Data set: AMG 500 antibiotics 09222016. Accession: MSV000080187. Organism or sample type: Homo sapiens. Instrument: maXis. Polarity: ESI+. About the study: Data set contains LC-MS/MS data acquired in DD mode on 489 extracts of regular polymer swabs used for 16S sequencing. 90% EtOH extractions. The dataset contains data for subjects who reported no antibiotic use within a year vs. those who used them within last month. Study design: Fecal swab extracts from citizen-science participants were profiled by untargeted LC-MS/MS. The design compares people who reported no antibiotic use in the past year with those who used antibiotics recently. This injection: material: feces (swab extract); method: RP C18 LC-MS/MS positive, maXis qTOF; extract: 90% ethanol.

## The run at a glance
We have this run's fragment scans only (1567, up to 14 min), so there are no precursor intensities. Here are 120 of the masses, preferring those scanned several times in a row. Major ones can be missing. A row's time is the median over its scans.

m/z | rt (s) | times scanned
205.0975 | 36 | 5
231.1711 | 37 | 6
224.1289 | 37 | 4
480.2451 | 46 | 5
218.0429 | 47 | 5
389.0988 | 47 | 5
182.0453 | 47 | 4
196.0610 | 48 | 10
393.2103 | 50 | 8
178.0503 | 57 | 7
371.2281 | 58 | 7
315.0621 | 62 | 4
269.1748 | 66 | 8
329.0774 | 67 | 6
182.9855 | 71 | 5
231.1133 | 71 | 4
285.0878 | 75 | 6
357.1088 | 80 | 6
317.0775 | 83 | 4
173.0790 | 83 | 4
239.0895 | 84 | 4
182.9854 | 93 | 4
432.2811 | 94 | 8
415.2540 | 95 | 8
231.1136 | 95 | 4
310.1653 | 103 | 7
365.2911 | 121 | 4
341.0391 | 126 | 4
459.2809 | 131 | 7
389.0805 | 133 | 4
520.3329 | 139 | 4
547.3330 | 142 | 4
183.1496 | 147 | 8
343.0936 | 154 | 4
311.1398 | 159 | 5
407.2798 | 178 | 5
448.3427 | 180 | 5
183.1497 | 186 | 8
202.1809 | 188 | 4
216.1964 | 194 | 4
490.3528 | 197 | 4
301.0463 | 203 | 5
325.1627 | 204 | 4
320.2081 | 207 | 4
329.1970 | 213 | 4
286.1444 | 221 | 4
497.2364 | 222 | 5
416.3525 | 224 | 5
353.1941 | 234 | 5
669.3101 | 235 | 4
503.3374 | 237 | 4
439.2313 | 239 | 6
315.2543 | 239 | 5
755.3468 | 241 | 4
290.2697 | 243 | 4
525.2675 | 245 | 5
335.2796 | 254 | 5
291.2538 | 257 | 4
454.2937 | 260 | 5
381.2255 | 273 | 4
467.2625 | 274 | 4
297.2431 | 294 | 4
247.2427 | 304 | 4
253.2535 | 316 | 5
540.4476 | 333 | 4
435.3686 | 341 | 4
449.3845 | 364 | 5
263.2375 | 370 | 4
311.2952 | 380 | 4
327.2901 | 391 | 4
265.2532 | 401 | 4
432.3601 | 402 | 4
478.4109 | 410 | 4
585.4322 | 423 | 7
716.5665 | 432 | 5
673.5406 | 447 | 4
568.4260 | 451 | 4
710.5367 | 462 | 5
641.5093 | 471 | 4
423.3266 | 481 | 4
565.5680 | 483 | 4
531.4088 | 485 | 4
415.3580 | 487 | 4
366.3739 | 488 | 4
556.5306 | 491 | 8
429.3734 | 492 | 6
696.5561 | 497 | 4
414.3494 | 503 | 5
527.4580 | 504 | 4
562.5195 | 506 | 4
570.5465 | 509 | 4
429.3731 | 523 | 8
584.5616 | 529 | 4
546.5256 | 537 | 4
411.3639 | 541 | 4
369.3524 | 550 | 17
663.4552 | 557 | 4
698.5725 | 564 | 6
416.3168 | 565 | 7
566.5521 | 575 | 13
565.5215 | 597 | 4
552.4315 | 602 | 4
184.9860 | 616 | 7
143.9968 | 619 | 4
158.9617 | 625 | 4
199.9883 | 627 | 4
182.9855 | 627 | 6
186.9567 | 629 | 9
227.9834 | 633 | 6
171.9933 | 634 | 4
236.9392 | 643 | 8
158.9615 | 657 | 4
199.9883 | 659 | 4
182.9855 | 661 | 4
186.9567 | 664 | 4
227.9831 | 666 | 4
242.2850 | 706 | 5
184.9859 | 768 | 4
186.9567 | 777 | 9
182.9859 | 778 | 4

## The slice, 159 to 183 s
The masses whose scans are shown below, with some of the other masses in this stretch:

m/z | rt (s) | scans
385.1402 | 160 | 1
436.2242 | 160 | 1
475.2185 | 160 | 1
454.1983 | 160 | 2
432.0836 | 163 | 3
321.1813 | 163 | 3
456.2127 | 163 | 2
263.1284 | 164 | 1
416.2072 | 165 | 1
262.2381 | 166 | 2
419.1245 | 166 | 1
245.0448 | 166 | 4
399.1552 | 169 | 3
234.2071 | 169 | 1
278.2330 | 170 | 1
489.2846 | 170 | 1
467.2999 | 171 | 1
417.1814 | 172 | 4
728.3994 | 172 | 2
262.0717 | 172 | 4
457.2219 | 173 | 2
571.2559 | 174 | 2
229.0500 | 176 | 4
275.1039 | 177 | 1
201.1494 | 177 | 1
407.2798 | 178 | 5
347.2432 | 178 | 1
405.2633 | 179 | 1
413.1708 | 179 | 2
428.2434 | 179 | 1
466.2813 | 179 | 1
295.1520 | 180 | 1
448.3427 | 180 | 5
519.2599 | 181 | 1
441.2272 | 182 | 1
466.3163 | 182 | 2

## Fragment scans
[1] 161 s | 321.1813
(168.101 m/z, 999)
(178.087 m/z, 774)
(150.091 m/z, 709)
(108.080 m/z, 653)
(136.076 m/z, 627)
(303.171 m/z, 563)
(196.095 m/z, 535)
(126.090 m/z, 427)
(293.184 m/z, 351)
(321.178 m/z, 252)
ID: C17H25N2O4+; most likely C17H24N2O4 as [M+H]+. No structure assigned. (p = 0.89).
Assigned peaks: m/z 321.178 C17H25N2O4+ (precursor); m/z 303.171 C17H23N2O3+ loss of H2O; m/z 293.184 C16H25N2O3+ loss of CO; m/z 196.095 C10H14NO3+ loss of C7H11NO; m/z 178.087 C10H12NO2+ loss of C7H13NO2; m/z 168.101 C9H14NO2+ loss of C8H11NO2; m/z 150.091 C9H12NO+ loss of C8H13NO3; m/z 136.076 C8H10NO+ loss of C9H15NO3; m/z 108.080 C7H10N+

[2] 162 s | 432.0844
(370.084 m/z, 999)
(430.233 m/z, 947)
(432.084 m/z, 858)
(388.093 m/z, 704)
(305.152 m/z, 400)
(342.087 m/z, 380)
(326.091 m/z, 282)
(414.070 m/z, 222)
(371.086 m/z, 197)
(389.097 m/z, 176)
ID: C22H14N3O7+; most likely C22H13N3O7 as [M+H]+. No structure assigned. (p = 0.78).
Assigned peaks: m/z 432.084 C22H14N3O7+ (precursor); m/z 414.070 C22H12N3O6+ loss of H2O; m/z 388.093 C21H14N3O5+ loss of CO2; m/z 370.084 C21H12N3O4+ loss of CH2O3; m/z 342.087 C20H12N3O3+ loss of C2H2O4; m/z 326.091 C20H12N3O2+ loss of C2H2O5

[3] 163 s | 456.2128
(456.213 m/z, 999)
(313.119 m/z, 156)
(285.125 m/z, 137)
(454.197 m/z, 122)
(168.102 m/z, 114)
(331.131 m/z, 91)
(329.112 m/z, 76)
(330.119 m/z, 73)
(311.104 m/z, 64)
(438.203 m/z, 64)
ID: C24H30N3O6+; most likely C24H29N3O6 as [M+H]+. No structure assigned. (p = 0.82).
Assigned peaks: m/z 456.213 C24H30N3O6+ (precursor); m/z 438.203 C24H28N3O5+ loss of H2O; m/z 330.119 C17H18N2O5+•; m/z 329.112 C17H17N2O5+ loss of C7H13NO; m/z 313.119 C17H17N2O4+ loss of C7H13NO2; m/z 311.104 C17H15N2O4+ loss of C7H15NO2; m/z 285.125 C16H17N2O3+ loss of C8H13NO3; m/z 168.102 C9H14NO2+

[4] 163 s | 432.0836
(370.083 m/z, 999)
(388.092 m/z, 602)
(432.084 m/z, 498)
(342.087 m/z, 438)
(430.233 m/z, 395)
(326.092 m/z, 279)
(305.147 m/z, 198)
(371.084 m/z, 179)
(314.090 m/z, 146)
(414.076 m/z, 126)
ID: C22H14N3O7+; most likely C22H13N3O7 as [M+H]+. No structure assigned. (p = 0.79).
Assigned peaks: m/z 432.084 C22H14N3O7+ (precursor); m/z 388.092 C21H14N3O5+ loss of CO2; m/z 370.083 C21H12N3O4+ loss of CH2O3; m/z 342.087 C20H12N3O3+ loss of C2H2O4; m/z 326.092 C20H12N3O2+ loss of C2H2O5

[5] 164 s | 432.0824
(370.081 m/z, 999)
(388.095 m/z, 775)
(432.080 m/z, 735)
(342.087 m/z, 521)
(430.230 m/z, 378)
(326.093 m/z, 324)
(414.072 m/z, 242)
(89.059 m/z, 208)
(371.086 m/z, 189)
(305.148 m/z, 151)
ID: C22H14N3O7+; most likely C22H13N3O7 as [M+H]+. No structure assigned. (p = 0.78).
Assigned peaks: m/z 432.080 C22H14N3O7+ (precursor); m/z 414.072 C22H12N3O6+ loss of H2O; m/z 388.095 C21H14N3O5+ loss of CO2; m/z 370.081 C21H12N3O4+ loss of CH2O3; m/z 342.087 C20H12N3O3+ loss of C2H2O4; m/z 326.093 C20H12N3O2+ loss of C2H2O5

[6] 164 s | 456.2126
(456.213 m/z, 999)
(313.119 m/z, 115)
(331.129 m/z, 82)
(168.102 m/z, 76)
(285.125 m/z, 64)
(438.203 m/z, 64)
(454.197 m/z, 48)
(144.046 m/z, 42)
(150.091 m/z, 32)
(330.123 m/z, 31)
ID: C24H30N3O6+; most likely C24H29N3O6 as [M+H]+. No structure assigned. (p = 0.86).
Assigned peaks: m/z 456.213 C24H30N3O6+ (precursor); m/z 438.203 C24H28N3O5+ loss of H2O; m/z 331.129 C17H19N2O5+ loss of C7H11NO; m/z 313.119 C17H17N2O4+ loss of C7H13NO2; m/z 168.102 C9H14NO2+; m/z 150.091 C9H12NO+

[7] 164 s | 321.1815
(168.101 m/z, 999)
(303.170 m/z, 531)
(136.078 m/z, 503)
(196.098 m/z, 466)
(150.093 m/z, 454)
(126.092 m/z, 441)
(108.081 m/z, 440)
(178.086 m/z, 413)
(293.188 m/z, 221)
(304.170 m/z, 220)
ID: C17H25N2O4+; most likely C17H24N2O4 as [M+H]+. No structure assigned. This scan alone may not settle the call. (p = 0.90).
Assigned peaks: m/z 303.170 C17H23N2O3+ loss of H2O; m/z 178.086 C10H12NO2+ loss of C7H13NO2; m/z 168.101 C9H14NO2+ loss of C8H11NO2; m/z 126.092 C7H12NO+ loss of C10H13NO3; m/z 108.081 C7H10N+

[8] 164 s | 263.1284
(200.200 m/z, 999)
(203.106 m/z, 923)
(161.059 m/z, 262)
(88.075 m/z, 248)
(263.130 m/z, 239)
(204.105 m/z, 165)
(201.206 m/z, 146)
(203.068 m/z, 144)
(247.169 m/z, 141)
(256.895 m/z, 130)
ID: C15H19O4+; most likely C15H18O4 as [M+H]+. No structure assigned.

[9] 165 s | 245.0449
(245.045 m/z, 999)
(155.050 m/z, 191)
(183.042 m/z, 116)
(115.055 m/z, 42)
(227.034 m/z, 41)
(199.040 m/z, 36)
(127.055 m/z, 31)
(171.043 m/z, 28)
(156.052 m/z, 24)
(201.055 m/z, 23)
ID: C13H9O5+; most likely C13H8O5 as [M+H]+. No structure assigned. This scan alone may not settle the call. (p = 0.72).
Assigned peaks: m/z 245.045 C13H9O5+ (precursor); m/z 227.034 C13H7O4+ loss of H2O; m/z 201.055 C12H9O3+ loss of CO2; m/z 199.040 C12H7O3+ loss of CH2O2; m/z 171.043 C11H7O2+ loss of C2H2O3; m/z 155.050 C11H7O+ loss of C2H2O4; m/z 127.055 C10H7+ loss of C3H2O5

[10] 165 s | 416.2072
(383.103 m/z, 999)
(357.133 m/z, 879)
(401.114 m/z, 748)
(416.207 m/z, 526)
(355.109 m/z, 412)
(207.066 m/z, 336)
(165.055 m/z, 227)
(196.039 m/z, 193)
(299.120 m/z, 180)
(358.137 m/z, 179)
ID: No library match. No confident formula. Losses from the precursor: C3H9N to 357.133.

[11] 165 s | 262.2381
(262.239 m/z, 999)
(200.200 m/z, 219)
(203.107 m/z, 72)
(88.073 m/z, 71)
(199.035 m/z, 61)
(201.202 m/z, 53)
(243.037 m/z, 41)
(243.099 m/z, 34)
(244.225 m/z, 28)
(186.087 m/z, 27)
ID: Best ion formula, uncertain: C14H32NO3+.

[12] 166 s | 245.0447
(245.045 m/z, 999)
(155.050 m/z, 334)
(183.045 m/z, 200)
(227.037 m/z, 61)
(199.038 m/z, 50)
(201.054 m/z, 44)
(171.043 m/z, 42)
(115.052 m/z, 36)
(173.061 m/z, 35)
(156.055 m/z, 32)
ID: C13H9O5+; most likely C13H8O5 as [M+H]+. No structure assigned. This scan alone may not settle the call. (p = 0.72).
Assigned peaks: m/z 245.045 C13H9O5+ (precursor); m/z 201.054 C12H9O3+ loss of CO2; m/z 199.038 C12H7O3+ loss of CH2O2; m/z 183.045 C12H7O2+ loss of CH2O3; m/z 171.043 C11H7O2+ loss of C2H2O3; m/z 155.050 C11H7O+ loss of C2H2O4

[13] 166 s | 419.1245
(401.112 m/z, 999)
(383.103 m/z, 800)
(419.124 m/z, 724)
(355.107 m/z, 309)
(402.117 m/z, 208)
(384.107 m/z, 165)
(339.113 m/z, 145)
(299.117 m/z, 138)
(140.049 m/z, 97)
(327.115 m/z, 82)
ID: C23H19N2O6+; most likely C23H18N2O6 as [M+H]+. No structure assigned. (p = 0.83).
Assigned peaks: m/z 419.124 C23H19N2O6+ (precursor); m/z 401.112 C23H17N2O5+ loss of H2O; m/z 383.103 C23H15N2O4+ loss of 2 H2O; m/z 355.107 C22H15N2O3+ loss of CH2O2 + H2O; m/z 339.113 C22H15N2O2+ loss of CH4O4; m/z 299.117 C20H15N2O+ loss of C3H4O5; m/z 140.049 C10H6N+

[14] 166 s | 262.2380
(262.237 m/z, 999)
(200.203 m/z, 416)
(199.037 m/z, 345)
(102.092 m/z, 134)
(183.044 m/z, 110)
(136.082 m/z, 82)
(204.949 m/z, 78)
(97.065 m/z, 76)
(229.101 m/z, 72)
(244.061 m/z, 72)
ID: C14H32NO3+; most likely C14H31NO3 as [M+H]+. No structure assigned.

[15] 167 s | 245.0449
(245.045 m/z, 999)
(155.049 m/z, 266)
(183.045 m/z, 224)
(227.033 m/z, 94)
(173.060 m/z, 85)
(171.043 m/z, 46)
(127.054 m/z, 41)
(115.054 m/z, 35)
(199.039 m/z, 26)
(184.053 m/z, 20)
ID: [M+H]+ of C13H8O5; probably Urolithin C, O=c1oc2cc(O)ccc2c2cc(O)c(O)cc12 or a near isomer. (p = 0.79).
Structure candidates for C13H8O5 [M+H]+, most likely first: Urolithin C, O=c1oc2cc(O)ccc2c2cc(O)c(O)cc12: 0.38; 4,9,10-trihydroxybenzo[c]chromen-6-one, O=c1oc2c(O)cccc2c2c(O)c(O)ccc12: 0.05; something else: 0.57
Assigned peaks: m/z 245.045 C13H9O5+ (precursor); m/z 227.033 C13H7O4+ loss of H2O; m/z 199.039 C12H7O3+ loss of CH2O2; m/z 183.045 C12H7O2+ loss of CH2O3; m/z 173.060 C11H9O2+ loss of C2O3; m/z 171.043 C11H7O2+ loss of C2H2O3; m/z 155.049 C11H7O+ loss of C2H2O4; m/z 127.054 C10H7+ loss of C3H2O5; m/z 115.054 C9H7+ loss of C4H2O5

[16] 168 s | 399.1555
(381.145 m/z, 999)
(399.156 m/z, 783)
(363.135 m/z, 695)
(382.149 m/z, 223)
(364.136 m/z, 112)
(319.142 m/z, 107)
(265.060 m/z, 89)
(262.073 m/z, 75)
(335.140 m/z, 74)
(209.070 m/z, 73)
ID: C21H23N2O6+; most likely C21H22N2O6 as [M+H]+. No structure assigned. (p = 0.76).
Assigned peaks: m/z 399.156 C21H23N2O6+ (precursor); m/z 381.145 C21H21N2O5+ loss of H2O; m/z 363.135 C21H19N2O4+ loss of 2 H2O; m/z 335.140 C20H19N2O3+ loss of CH2O2 + H2O; m/z 265.060 C15H9N2O3+ loss of C6H14O3; m/z 209.070 C13H9N2O+ loss of C8H14O5

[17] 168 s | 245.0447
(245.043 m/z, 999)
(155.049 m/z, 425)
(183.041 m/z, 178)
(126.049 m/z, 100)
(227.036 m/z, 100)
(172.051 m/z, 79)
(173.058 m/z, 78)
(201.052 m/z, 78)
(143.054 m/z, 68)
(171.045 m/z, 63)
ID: C13H9O5+; most likely C13H8O5 as [M+H]+. No structure assigned.

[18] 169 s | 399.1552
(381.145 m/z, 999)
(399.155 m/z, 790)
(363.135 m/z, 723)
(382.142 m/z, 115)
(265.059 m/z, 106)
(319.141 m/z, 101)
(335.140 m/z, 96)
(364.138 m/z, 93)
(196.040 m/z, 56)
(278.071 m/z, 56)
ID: C21H23N2O6+; most likely C21H22N2O6 as [M+H]+. No structure assigned. (p = 0.76).
Assigned peaks: m/z 399.155 C21H23N2O6+ (precursor); m/z 381.145 C21H21N2O5+ loss of H2O; m/z 363.135 C21H19N2O4+ loss of 2 H2O; m/z 335.140 C20H19N2O3+ loss of CH2O2 + H2O; m/z 319.141 C17H21NO5+•; m/z 265.059 C15H9N2O3+ loss of C6H14O3

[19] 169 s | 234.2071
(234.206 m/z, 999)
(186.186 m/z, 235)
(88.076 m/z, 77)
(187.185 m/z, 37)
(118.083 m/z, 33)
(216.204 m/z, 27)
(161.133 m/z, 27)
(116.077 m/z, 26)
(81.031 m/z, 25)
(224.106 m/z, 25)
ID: Ion formula C12H28NO3+; adduct and structure open. This scan alone may not settle the call.

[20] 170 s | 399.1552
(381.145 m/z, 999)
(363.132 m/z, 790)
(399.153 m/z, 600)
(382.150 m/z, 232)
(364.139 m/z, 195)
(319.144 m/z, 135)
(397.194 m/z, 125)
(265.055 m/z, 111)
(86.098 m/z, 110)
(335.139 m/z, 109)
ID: C21H23N2O6+; most likely C21H22N2O6 as [M+H]+. No structure assigned. (p = 0.75).
Assigned peaks: m/z 399.153 C21H23N2O6+ (precursor); m/z 381.145 C21H21N2O5+ loss of H2O; m/z 363.132 C21H19N2O4+ loss of 2 H2O; m/z 335.139 C20H19N2O3+ loss of CH2O2 + H2O; m/z 319.144 C20H19N2O2+ loss of CH4O4

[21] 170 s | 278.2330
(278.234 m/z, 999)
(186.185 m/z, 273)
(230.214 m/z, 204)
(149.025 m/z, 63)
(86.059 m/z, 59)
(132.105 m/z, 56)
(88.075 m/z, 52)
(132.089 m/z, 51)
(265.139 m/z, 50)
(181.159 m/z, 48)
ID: Ion formula C14H32NO4+; adduct and structure open. This scan alone may not settle the call.

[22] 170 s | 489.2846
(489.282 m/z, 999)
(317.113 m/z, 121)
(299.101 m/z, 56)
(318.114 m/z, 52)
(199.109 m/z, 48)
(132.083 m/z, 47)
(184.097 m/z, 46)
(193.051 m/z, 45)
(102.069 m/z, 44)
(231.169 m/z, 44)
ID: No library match. No confident formula.

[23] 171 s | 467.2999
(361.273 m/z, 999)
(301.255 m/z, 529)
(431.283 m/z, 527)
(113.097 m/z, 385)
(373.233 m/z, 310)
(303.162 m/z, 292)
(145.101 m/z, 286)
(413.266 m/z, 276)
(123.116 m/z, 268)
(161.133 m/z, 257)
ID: Ion formula C26H43O7+; adduct and structure open. (p = 0.93).
Assigned peaks: m/z 413.266 C26H37O4+ loss of 3 H2O; m/z 361.273 C23H37O3+ loss of C3H6O4; m/z 161.133 C12H17+; m/z 145.101 C11H13+; m/z 123.116 C9H15+

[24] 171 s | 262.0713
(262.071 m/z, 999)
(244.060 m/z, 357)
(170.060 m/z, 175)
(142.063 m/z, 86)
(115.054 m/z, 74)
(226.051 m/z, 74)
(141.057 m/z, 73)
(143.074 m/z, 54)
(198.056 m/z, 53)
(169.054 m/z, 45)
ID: C13H12NO5+; most likely C13H11NO5 as [M+H]+. No structure assigned. (p = 0.88).
Assigned peaks: m/z 262.071 C13H12NO5+ (precursor); m/z 244.060 C13H10NO4+ loss of H2O; m/z 226.051 C13H8NO3+ loss of 2 H2O; m/z 170.060 C11H8NO+ loss of C2H4O4; m/z 143.074 C10H9N+•; m/z 141.057 C10H7N+•; m/z 115.054 C9H7+ loss of C4H5NO5

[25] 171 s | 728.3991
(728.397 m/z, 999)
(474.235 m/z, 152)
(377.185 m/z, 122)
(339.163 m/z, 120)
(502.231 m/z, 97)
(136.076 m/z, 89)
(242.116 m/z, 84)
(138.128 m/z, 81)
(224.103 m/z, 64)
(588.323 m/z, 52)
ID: C36H54N7O9+; most likely C36H53N7O9 as [M+H]+. No structure assigned. (p = 0.74).
Structure candidates for C36H53N7O9 [M+H]+, most likely first: CC(C)CC1NC(=O)C(Cc2ccc(O)cc2)NC(=O)CNC(=O)C(CO)NC(=O)C2CCCN2C(=O)C2CCCN2C(=O)C(CC(C)C)NC1=O: 0.21; Citrusin III, CC(C)CC1NC(=O)C2CCCN2C(=O)C(CO)NC(=O)CNC(=O)C(Cc2ccc(O)cc2)NC(=O)C2CCCN2C(=O)C(CC(C)C)NC1=O: 0.05; something else: 0.74
Assigned peaks: m/z 728.397 C36H54N7O9+ (precursor); m/z 502.231 C24H32N5O7+; m/z 474.235 C23H32N5O6+; m/z 377.185 C23H25N2O3+; m/z 242.116 C11H12N7+; m/z 224.103 C10H14N3O3+; m/z 138.128 C9H16N+; m/z 136.076 C8H10NO+

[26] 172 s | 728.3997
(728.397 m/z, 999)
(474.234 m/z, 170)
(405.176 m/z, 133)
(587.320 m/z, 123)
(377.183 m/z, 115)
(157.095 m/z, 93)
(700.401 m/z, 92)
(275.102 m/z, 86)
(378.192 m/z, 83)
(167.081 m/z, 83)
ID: Best ion formula, uncertain: C36H54N7O9+. (p = 0.61).
Structure candidates for C36H53N7O9 [M+H]+, most likely first: CC(C)CC1NC(=O)C(Cc2ccc(O)cc2)NC(=O)CNC(=O)C(CO)NC(=O)C2CCCN2C(=O)C2CCCN2C(=O)C(CC(C)C)NC1=O: 0.20; Citrusin III, CC(C)CC1NC(=O)C2CCCN2C(=O)C(CO)NC(=O)CNC(=O)C(Cc2ccc(O)cc2)NC(=O)C2CCCN2C(=O)C(CC(C)C)NC1=O: 0.07; something else: 0.73
Assigned peaks: m/z 728.397 C36H54N7O9+ (precursor); m/z 700.401 C35H54N7O8+ loss of CO; m/z 474.234 C23H32N5O6+; m/z 405.176 C19H25N4O6+; m/z 167.081 C8H11N2O2+

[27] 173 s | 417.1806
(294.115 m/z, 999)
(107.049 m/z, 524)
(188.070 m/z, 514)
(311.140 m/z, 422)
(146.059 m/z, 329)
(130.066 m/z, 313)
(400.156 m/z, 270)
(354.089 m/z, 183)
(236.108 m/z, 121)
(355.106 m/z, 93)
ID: C25H25N2O4+; most likely C25H24N2O4 as [M+H]+. No structure assigned. (p = 0.89).
Assigned peaks: m/z 400.156 C25H22NO4+ loss of NH3; m/z 355.106 C22H15N2O3+; m/z 311.140 C18H19N2O3+ loss of C7H6O; m/z 294.115 C21H14N2+•; m/z 236.108 C16H14NO+ loss of C9H11NO3; m/z 188.070 C11H10NO2+; m/z 146.059 C9H8NO+; m/z 130.066 C9H8N+; m/z 107.049 C7H7O+

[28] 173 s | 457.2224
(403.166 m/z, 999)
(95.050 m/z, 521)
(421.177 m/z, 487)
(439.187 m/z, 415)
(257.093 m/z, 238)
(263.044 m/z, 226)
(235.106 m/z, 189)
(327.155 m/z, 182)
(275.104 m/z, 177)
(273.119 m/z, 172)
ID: Best ion formula, uncertain: C26H33O7+. This scan alone may not settle the call. Much of the strong signal is not assigned to this ion.

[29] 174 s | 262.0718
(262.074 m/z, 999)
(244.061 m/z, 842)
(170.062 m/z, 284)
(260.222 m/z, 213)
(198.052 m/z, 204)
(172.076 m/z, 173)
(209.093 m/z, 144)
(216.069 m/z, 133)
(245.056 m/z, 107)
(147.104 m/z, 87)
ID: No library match. No confident formula. Losses from the precursor: H2O to 244.061.

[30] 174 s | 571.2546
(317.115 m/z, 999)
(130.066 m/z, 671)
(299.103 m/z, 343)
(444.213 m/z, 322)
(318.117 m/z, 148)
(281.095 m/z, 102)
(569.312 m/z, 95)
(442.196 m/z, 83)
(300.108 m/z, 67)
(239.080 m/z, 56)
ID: C32H35N4O6+; most likely C32H34N4O6 as [M+H]+. No structure assigned. (p = 0.77).
Assigned peaks: m/z 444.213 C23H30N3O6+ loss of C9H5N; m/z 442.196 C23H28N3O6+ loss of C9H7N; m/z 299.103 C16H15N2O4+; m/z 281.095 C21H13O+; m/z 130.066 C9H8N+

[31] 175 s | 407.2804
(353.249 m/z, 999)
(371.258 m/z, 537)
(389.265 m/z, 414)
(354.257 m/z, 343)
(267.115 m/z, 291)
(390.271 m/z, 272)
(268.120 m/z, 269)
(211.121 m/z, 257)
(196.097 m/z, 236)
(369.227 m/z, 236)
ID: Ion formula C24H39O5+; adduct and structure open. Much of the strong signal is not assigned to this ion.

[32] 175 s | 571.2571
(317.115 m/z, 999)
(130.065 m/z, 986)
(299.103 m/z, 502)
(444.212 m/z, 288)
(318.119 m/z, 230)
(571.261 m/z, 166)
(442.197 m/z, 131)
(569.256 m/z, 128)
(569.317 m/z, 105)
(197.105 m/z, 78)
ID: C32H35N4O6+; most likely C32H34N4O6 as [M+H]+. No structure assigned. (p = 0.75).
Assigned peaks: m/z 571.261 C32H35N4O6+ (precursor); m/z 444.212 C23H30N3O6+ loss of C9H5N; m/z 442.197 C23H28N3O6+ loss of C9H7N; m/z 317.115 C16H17N2O5+; m/z 299.103 C16H15N2O4+; m/z 130.065 C9H8N+

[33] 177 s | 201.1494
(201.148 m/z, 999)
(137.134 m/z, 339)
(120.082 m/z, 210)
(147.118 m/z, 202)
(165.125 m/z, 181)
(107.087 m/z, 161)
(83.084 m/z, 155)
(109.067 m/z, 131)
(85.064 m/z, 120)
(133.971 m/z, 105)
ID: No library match. No confident formula. Losses from the precursor: 3 H2O to 147.118, CH2O2 + H2O to 137.134.

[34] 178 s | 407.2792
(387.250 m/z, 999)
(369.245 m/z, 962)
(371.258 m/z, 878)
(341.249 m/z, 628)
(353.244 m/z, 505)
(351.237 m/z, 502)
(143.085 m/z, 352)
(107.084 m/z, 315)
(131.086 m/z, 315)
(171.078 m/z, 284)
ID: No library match. No confident formula. Losses from the precursor: 2 H2O to 371.258. Low-mass fragments fit 143.085 C11H11+, 131.086 C10H11+.

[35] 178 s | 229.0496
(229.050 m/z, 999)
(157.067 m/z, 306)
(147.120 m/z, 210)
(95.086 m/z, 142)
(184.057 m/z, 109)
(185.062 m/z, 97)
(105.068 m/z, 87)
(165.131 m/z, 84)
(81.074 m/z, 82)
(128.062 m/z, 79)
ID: Best ion formula, uncertain: C13H9O4+.

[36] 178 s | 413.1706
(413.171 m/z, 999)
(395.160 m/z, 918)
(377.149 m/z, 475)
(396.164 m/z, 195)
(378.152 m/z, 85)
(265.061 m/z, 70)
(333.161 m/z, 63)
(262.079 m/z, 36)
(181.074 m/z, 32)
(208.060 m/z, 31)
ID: C22H25N2O6+; most likely C22H24N2O6 as [M+H]+. No structure assigned. (p = 0.97).
Assigned peaks: m/z 413.171 C22H25N2O6+ (precursor); m/z 395.160 C22H23N2O5+ loss of H2O; m/z 377.149 C22H21N2O4+ loss of 2 H2O; m/z 333.161 C21H21N2O2+ loss of CH4O4; m/z 265.061 C15H9N2O3+ loss of C7H16O3

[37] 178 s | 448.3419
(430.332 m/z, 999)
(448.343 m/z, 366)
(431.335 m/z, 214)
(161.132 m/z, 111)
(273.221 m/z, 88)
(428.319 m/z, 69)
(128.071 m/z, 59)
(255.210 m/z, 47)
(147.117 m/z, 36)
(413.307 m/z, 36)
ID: Ion formula C27H46NO4+; adduct and structure open. (p = 1.00). Likely class: Steroids and steroid derivatives.
Assigned peaks: m/z 448.343 C27H46NO4+ (precursor); m/z 430.332 C27H44NO3+ loss of H2O; m/z 273.221 C19H29O+ loss of C8H17NO3; m/z 255.210 C19H27+ loss of C8H19NO4; m/z 161.132 C12H17+; m/z 128.071 C6H10NO2+

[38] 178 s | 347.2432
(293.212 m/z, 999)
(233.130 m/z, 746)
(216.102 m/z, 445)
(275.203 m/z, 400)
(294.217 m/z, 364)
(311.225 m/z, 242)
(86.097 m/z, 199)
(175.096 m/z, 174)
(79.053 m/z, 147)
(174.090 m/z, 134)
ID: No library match. No confident formula. Losses from the precursor: 3 H2O to 293.212. Low-mass fragments fit 86.097 C5H12N+.

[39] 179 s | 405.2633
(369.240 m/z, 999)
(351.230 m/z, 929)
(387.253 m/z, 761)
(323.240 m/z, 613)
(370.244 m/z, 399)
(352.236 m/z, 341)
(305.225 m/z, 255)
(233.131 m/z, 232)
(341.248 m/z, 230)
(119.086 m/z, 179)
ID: Ion formula C24H37O5+; adduct and structure open.

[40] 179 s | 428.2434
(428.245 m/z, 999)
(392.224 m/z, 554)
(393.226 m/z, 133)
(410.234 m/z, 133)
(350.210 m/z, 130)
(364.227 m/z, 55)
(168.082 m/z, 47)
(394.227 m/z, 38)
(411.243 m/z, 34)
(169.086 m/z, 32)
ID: Ion formula C25H34NO5+; adduct and structure open. (p = 0.99).
Structure candidates for C25H33NO5 [M+H]+, most likely first: Cytochalasin Z11, C=C1C(C)C2C(Cc3ccccc3)NC(=O)C2(O)C(C=CCC(C)C(=O)C(C)O)C1O: 0.18; Cytochalasin Z15E, CC(=O)C(O)C(C)CC=CC1C2OC2(C)C(C)C2C(Cc3ccccc3)NC(=O)C12O: 0.03; something else: 0.79
Assigned peaks: m/z 428.245 C25H34NO5+ (precursor); m/z 410.234 C25H32NO4+ loss of H2O; m/z 392.224 C25H30NO3+ loss of 2 H2O; m/z 364.227 C24H30NO2+ loss of CH2O2 + H2O; m/z 350.210 C23H28NO2+ loss of C2H6O3; m/z 169.086 C9H13O3+

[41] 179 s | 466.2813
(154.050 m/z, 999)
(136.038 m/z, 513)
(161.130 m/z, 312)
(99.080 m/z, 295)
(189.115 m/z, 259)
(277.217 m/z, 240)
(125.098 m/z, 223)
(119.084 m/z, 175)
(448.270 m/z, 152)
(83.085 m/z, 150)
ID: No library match. No confident formula. Losses from the precursor: H2O to 448.270. Low-mass fragments fit 83.085 C6H11+.

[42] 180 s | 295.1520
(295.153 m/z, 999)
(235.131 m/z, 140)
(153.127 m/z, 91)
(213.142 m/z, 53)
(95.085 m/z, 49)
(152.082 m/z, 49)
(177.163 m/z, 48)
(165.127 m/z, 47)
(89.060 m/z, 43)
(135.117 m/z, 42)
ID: Best ion formula, uncertain: C14H24NaO5+.

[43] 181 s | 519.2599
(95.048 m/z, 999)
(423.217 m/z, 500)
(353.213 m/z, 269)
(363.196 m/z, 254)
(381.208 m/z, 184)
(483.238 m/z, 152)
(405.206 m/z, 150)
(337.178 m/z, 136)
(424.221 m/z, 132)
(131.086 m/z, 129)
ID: Best ion formula, uncertain: C28H39O9+. (p = 0.61).
Assigned peaks: m/z 483.238 C28H35O7+ loss of 2 H2O; m/z 423.217 C26H31O5+; m/z 405.206 C26H29O4+; m/z 381.208 C24H29O4+ loss of C4H10O5; m/z 337.178 C22H25O3+ loss of C6H14O6; m/z 131.086 C10H11+; m/z 95.048 C6H7O+

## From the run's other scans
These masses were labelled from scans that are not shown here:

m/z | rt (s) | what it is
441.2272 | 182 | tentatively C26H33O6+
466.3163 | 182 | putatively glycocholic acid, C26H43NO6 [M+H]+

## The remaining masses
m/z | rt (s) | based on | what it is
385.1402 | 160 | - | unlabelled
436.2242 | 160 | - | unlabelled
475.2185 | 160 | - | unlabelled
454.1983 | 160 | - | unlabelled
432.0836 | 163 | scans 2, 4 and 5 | probably C22H13N3O7 [M+H]+
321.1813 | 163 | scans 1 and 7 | probably C17H24N2O4 [M+H]+
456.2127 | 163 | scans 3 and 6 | probably C24H29N3O6 [M+H]+
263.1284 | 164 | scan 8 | probably C15H18O4 [M+H]+
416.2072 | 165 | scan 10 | unlabelled
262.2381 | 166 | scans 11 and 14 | probably C14H31NO3 [M+H]+
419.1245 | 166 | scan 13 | probably C23H18N2O6 [M+H]+
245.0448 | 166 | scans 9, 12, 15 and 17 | likely Urolithin C or an isomer, C13H8O5 [M+H]+
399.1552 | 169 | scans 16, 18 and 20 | probably C21H22N2O6 [M+H]+
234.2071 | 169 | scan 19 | probably C12H28NO3+
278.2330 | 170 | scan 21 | probably C14H32NO4+
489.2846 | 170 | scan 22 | unlabelled
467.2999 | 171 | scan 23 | C26H43O7+
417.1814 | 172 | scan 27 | probably C25H24N2O4 [M+H]+
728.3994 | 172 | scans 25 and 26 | probably C36H53N7O9 [M+H]+
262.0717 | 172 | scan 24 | probably C13H11NO5 [M+H]+
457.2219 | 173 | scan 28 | tentatively C26H33O7+ (the spectrum may be mixed)
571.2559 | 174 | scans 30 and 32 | probably C32H34N4O6 [M+H]+
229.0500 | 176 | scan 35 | tentatively C13H9O4+
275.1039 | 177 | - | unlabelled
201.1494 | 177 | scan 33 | unlabelled
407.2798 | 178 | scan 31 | probably C24H39O5+ (the spectrum may be mixed)
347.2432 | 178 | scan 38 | unlabelled
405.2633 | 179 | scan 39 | probably C24H37O5+
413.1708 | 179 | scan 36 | probably C22H24N2O6 [M+H]+
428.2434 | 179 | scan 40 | C25H34NO5+
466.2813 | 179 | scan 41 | unlabelled
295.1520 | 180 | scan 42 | tentatively C14H24NaO5+
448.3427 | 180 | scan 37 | C27H46NO4+
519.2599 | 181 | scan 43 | tentatively C28H39O9+